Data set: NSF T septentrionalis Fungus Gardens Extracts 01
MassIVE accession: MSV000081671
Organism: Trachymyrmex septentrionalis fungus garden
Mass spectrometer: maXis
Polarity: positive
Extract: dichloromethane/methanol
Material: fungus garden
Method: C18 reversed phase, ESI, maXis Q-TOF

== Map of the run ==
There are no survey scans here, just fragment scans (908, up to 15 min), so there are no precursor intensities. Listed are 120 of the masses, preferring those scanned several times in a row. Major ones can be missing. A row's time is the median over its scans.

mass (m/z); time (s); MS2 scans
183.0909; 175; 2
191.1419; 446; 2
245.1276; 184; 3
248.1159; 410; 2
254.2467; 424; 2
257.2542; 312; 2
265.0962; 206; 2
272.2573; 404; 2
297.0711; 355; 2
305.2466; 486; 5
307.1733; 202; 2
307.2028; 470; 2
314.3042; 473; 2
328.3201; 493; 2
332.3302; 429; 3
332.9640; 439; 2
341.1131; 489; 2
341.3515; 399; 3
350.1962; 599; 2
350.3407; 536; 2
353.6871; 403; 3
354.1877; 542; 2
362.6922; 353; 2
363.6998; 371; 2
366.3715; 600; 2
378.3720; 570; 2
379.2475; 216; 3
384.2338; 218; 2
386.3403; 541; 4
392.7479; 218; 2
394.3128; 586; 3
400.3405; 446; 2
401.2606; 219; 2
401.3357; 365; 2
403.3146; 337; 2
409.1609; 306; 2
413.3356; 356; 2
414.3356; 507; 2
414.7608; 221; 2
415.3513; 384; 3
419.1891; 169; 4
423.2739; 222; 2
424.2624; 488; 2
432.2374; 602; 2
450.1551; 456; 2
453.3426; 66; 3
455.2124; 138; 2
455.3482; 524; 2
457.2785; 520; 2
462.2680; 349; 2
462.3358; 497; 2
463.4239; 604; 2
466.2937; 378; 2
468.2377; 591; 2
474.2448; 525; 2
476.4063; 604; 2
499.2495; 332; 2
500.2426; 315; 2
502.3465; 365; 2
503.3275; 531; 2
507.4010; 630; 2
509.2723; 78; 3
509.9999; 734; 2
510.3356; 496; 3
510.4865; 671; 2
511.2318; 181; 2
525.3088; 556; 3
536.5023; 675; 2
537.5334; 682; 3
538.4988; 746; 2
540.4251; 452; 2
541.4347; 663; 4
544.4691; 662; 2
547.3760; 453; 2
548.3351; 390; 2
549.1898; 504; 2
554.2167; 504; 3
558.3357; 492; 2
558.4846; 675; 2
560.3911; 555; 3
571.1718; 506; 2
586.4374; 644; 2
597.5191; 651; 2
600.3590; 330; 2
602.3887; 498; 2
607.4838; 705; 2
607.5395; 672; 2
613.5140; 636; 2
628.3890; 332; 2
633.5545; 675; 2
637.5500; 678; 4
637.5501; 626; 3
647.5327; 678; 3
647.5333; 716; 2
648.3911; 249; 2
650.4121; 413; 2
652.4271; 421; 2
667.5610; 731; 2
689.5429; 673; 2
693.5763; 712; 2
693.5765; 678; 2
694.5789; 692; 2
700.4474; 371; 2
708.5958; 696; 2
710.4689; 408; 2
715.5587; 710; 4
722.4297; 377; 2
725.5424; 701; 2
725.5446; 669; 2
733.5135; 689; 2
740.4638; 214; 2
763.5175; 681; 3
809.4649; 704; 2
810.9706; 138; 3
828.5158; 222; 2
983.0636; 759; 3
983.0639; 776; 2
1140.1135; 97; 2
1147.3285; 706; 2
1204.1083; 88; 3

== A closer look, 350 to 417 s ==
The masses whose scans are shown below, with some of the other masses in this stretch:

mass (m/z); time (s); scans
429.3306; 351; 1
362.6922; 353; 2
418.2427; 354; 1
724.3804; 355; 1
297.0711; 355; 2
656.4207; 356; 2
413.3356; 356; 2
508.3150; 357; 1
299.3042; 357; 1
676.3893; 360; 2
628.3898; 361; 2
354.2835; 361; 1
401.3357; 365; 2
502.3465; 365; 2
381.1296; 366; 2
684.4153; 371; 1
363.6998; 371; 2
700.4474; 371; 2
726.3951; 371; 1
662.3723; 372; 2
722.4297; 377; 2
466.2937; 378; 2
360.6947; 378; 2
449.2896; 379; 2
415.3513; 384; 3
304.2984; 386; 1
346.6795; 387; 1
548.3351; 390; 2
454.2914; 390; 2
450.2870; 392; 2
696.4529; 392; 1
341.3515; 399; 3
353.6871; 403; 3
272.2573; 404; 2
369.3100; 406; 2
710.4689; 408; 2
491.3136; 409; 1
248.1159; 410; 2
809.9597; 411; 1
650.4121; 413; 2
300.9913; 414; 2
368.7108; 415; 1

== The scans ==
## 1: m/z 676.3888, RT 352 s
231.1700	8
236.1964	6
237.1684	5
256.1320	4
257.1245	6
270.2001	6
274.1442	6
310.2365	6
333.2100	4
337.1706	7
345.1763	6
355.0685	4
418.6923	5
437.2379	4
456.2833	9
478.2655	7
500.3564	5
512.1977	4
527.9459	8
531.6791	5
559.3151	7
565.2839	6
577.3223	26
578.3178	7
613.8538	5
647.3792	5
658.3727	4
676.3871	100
Ion C32H55N5NaO9+, likely [M+Na]+ of C32H55N5O9; structure open. Class: Peptidomimetics. This ion alone may not settle the call.
Assigned peaks: 231.1700 = C11H23N2O3+; 236.1964 = C10H26N3O3+; 256.1320 = C16H18NO2+; 257.1245 = C10H17N4O4+; 274.1442 = C16H20NO3+; 310.2365 = C18H32NO3+; 333.2100 = C12H30N4NaO5+; 345.1763 = C14H25N4O6+; 500.3564 = C26H47N5NaO3+; 676.3871 = C32H55N5NaO9+ precursor

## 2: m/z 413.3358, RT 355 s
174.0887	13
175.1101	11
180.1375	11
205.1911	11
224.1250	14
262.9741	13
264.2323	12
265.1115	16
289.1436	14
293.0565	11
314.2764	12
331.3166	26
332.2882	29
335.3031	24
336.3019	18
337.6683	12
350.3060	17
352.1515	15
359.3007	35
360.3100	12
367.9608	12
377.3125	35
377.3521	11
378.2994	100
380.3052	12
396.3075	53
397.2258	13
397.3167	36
The ion is C23H45N2O4+. A better scan would help confirm this.

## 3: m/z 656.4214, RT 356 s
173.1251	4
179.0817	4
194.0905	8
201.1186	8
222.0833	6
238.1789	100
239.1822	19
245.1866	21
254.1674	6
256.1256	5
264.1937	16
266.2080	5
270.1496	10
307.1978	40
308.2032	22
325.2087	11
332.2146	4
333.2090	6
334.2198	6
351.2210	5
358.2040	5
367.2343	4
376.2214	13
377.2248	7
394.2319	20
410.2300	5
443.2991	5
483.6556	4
Ion C32H58N5O9+, likely [M+H]+ of C32H57N5O9; structure open. A better scan would help confirm this.
Candidates for C32H57N5O9 [M+H]+, with the chance of each: Stephensiolide G, CCCCCCCCCCCC(=O)NC1C(=O)NC(CO)C(=O)NC(CO)C(=O)NC(C(C)C)C(=O)NC(C(C)C)C(=O)OC1C (0.13); none of these (0.87)
Assigned peaks: 222.0833 = C5H12N5O5+; 245.1866 = C12H25N2O3+; 256.1256 = C6H18N5O6+; 266.2080 = C11H28N3O4+; 270.1496 = C17H20NO2+; 307.1978 = C12H27N4O5+; 325.2087 = C12H29N4O6+; 367.2343 = C18H31N4O4+; 376.2214 = C20H30N3O4+; 394.2319 = C20H32N3O5+; 443.2991 = C24H43O7+

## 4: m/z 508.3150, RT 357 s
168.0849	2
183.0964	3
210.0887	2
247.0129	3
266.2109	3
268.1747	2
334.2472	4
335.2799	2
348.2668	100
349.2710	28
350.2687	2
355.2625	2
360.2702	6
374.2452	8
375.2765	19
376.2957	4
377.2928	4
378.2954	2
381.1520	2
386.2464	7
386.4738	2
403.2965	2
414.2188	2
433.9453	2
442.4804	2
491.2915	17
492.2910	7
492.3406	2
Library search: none. Candidate ion formulas, none certain: C30H42N3O4+, score 0.36.

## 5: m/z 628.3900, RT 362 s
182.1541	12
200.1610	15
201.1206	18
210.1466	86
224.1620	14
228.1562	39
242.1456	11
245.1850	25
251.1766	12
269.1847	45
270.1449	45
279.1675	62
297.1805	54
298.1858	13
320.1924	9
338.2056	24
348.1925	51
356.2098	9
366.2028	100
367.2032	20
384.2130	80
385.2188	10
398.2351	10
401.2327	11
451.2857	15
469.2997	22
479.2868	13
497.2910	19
Ion formula probably C30H54N5O9+.
Assigned peaks: 182.1541 = C11H20NO+; 210.1466 = C10H18N4O+•; 224.1620 = C11H20N4O+•; 242.1456 = C6H20N5O5+; 245.1850 = C12H25N2O3+; 270.1449 = C12H20N3O4+; 297.1805 = C15H25N2O4+; 320.1924 = C12H26N5O5+; 338.2056 = C17H28N3O4+; 348.1925 = C18H26N3O4+; 366.2028 = C18H28N3O5+; 384.2130 = C18H30N3O6+; 469.2997 = C23H41N4O6+; 479.2868 = C24H39N4O6+

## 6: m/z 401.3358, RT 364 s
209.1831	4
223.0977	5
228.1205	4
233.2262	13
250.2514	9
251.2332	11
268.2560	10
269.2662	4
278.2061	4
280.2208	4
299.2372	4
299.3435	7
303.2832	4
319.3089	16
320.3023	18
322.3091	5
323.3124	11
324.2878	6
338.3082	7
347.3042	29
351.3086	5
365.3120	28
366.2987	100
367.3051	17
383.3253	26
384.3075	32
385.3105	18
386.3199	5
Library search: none. No confident formula. Precursor loses H2O to 383.3253, H2O + NH3 to 366.2987, 3 H2O to 347.3042.

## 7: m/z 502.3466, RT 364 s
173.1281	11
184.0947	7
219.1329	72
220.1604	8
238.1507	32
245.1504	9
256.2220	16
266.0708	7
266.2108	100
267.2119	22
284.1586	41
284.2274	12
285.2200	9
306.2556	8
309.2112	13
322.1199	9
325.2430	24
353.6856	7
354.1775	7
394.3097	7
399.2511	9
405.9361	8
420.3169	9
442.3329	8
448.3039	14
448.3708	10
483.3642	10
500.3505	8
Ion formula probably C25H48N3O7+. A better scan would help confirm this.
Assigned peaks: 173.1281 = C8H17N2O2+; 219.1329 = C9H19N2O4+; 245.1504 = C11H21N2O4+; 266.2108 = C16H28NO2+

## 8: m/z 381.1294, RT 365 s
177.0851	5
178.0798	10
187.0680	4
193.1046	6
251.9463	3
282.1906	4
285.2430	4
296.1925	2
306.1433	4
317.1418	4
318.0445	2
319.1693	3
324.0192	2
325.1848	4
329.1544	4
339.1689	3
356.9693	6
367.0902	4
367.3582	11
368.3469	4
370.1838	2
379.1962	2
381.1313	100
Ion formula probably C20H22NaO6+. A better scan would help confirm this.

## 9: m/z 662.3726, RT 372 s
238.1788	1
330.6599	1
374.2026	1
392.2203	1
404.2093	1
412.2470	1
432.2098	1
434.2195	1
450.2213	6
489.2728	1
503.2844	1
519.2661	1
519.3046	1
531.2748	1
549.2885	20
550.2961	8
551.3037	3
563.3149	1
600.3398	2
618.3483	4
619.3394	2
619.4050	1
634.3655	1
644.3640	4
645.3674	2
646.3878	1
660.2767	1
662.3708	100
Ion formula probably C31H53N5NaO9+.
Assigned peaks: 374.2026 = C15H28N5O6+; 392.2203 = C23H31NNaO3+; 404.2093 = C14H31N5NaO7+; 519.2661 = C25H40N2NaO8+; 549.2885 = C25H42N4NaO8+; 550.2961 = C27H45NNaO9+; 551.3037 = C25H44N4NaO8+; 644.3640 = C31H51N5NaO8+ (loss of H2O); 662.3708 = C31H53N5NaO9+ precursor

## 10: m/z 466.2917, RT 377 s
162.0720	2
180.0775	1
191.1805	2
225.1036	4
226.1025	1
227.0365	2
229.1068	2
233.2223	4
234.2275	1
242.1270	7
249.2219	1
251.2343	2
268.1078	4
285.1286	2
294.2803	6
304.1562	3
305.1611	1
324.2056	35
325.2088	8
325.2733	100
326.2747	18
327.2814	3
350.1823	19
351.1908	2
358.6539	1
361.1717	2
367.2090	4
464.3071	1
Fragments are those of a lysophosphatidylethanolamine. Mass fits LPE 17:1, C22H44NO7P, as [M+H]+. Double-bond position and branching are not determined.
Assigned peaks: 294.2803 = C19H36NO+; 325.2733 = C20H37O3+

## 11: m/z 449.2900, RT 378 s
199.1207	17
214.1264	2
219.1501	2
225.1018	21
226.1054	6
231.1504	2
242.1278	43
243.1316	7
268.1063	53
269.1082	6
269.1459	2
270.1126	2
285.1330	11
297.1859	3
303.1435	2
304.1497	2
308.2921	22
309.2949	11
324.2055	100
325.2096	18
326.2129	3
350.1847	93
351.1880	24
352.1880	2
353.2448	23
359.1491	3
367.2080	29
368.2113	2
Ion formula probably C27H37N4O2+. This ion alone may not settle the call.
Assigned peaks: 225.1018 = C14H13N2O+; 242.1278 = C14H16N3O+; 285.1330 = C15H17N4O2+; 324.2055 = C20H26N3O+; 350.1847 = C21H24N3O2+ (loss of C6H13N); 353.2448 = C22H31N3O+•

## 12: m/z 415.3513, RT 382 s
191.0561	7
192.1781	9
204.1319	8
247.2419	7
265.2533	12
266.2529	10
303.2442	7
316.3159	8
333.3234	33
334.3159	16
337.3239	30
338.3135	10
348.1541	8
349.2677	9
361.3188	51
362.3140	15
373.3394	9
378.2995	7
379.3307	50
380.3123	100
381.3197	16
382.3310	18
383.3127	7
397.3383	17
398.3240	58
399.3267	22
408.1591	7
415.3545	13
Ion formula probably C23H47N2O4+. A better scan would help confirm this.

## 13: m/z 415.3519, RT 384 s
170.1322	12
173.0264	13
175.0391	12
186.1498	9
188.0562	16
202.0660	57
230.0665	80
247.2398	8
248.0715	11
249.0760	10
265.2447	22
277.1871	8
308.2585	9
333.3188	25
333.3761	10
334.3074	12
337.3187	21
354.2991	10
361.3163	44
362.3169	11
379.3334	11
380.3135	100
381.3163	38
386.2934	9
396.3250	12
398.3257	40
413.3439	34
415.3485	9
Ion formula probably C23H47N2O4+.

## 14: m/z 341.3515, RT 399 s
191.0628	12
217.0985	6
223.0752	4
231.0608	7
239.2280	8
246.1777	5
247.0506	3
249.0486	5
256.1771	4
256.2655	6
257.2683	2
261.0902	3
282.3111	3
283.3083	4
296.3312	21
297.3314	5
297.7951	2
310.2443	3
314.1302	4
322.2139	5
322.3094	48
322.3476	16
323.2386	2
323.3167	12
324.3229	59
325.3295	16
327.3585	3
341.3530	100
Ion formula probably C21H45N2O+.

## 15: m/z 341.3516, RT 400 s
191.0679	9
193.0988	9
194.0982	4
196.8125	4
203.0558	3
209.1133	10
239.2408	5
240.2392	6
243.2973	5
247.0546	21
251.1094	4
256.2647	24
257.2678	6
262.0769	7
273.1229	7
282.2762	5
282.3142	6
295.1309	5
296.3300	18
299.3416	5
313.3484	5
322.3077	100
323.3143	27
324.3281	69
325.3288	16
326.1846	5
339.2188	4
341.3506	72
Ion formula probably C21H45N2O+.

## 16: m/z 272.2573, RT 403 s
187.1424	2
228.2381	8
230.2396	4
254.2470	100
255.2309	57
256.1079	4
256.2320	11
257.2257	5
Ion C16H34NO2+, likely [M+H]+ of C16H33NO2; structure open.
Assigned peaks: 254.2470 = C16H32NO+ (loss of H2O); 255.2309 = C16H31O2+ (loss of NH3)

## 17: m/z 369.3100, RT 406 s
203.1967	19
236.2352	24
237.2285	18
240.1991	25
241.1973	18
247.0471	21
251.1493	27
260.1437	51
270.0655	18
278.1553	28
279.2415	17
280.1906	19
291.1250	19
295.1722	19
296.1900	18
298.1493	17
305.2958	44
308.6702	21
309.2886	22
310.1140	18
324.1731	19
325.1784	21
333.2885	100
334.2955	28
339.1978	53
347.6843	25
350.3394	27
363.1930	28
Ion formula probably C21H41N2O3+. A better scan would help confirm this. Some main peaks are unassigned, so the spectrum may be mixed.

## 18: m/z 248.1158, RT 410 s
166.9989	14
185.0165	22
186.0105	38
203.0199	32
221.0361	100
Ion formula probably C10H19ClN3O2+. A better scan would help confirm this. Some main peaks are unassigned, so the spectrum may be mixed.

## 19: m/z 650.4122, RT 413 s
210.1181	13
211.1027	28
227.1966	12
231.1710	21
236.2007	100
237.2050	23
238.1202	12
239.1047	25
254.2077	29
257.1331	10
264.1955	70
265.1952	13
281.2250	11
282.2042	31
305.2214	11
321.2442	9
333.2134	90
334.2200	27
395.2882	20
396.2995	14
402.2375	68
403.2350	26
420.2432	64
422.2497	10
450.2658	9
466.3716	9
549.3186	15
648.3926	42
Ion C33H56N5O8+, likely [M+H]+ of C33H55N5O8; structure open. Class: Peptidomimetics.
Assigned peaks: 211.1027 = C5H15N4O5+; 231.1710 = C11H23N2O3+; 236.2007 = C15H26NO+; 239.1047 = C14H13N3O+•; 264.1955 = C16H26NO2+; 265.1952 = C20H25+; 281.2250 = C21H29+; 282.2042 = C14H26N4O2+•; 305.2214 = C18H29N2O2+; 333.2134 = C14H29N4O5+; 396.2995 = C25H38N3O+; 402.2375 = C22H32N3O4+; 420.2432 = C17H34N5O7+

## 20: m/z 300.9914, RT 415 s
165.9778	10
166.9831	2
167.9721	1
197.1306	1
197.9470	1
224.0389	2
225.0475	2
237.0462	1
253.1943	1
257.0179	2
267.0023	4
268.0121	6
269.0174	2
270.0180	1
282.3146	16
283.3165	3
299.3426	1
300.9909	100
The ion is C14H9N2S3+. A better scan would help confirm this.

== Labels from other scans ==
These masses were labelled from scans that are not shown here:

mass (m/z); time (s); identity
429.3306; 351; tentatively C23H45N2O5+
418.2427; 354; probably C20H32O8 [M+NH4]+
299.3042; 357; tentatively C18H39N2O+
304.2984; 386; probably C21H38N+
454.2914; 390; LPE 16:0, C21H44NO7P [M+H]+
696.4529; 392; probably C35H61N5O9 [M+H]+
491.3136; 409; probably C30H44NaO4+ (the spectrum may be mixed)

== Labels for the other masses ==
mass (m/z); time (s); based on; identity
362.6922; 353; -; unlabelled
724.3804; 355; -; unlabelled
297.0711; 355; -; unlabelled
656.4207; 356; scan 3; probably C32H57N5O9 [M+H]+
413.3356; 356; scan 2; probably C23H45N2O4+
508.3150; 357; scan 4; unlabelled
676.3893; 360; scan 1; probably C32H55N5O9 [M+Na]+
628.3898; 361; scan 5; tentatively C30H54N5O9+
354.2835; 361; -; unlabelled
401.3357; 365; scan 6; unlabelled
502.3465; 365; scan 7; tentatively C25H48N3O7+
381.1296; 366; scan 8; tentatively C20H22NaO6+
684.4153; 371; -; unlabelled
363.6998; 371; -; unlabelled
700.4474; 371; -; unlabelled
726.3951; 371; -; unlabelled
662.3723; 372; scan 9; tentatively C31H53N5NaO9+
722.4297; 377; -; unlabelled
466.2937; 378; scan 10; LPE 17:1, C22H44NO7P [M+H]+
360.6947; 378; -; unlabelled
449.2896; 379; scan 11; tentatively C27H37N4O2+
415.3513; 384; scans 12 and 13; tentatively C23H47N2O4+
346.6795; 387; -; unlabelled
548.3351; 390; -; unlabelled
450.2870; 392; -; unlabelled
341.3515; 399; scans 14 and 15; tentatively C21H45N2O+
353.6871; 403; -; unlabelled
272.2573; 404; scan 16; probably C16H33NO2 [M+H]+
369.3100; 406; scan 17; tentatively C21H41N2O3+ (the spectrum may be mixed)
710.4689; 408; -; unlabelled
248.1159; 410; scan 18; tentatively C10H19ClN3O2+ (the spectrum may be mixed)
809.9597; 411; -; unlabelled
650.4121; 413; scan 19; probably C33H55N5O8 [M+H]+
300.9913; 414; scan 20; probably C14H9N2S3+
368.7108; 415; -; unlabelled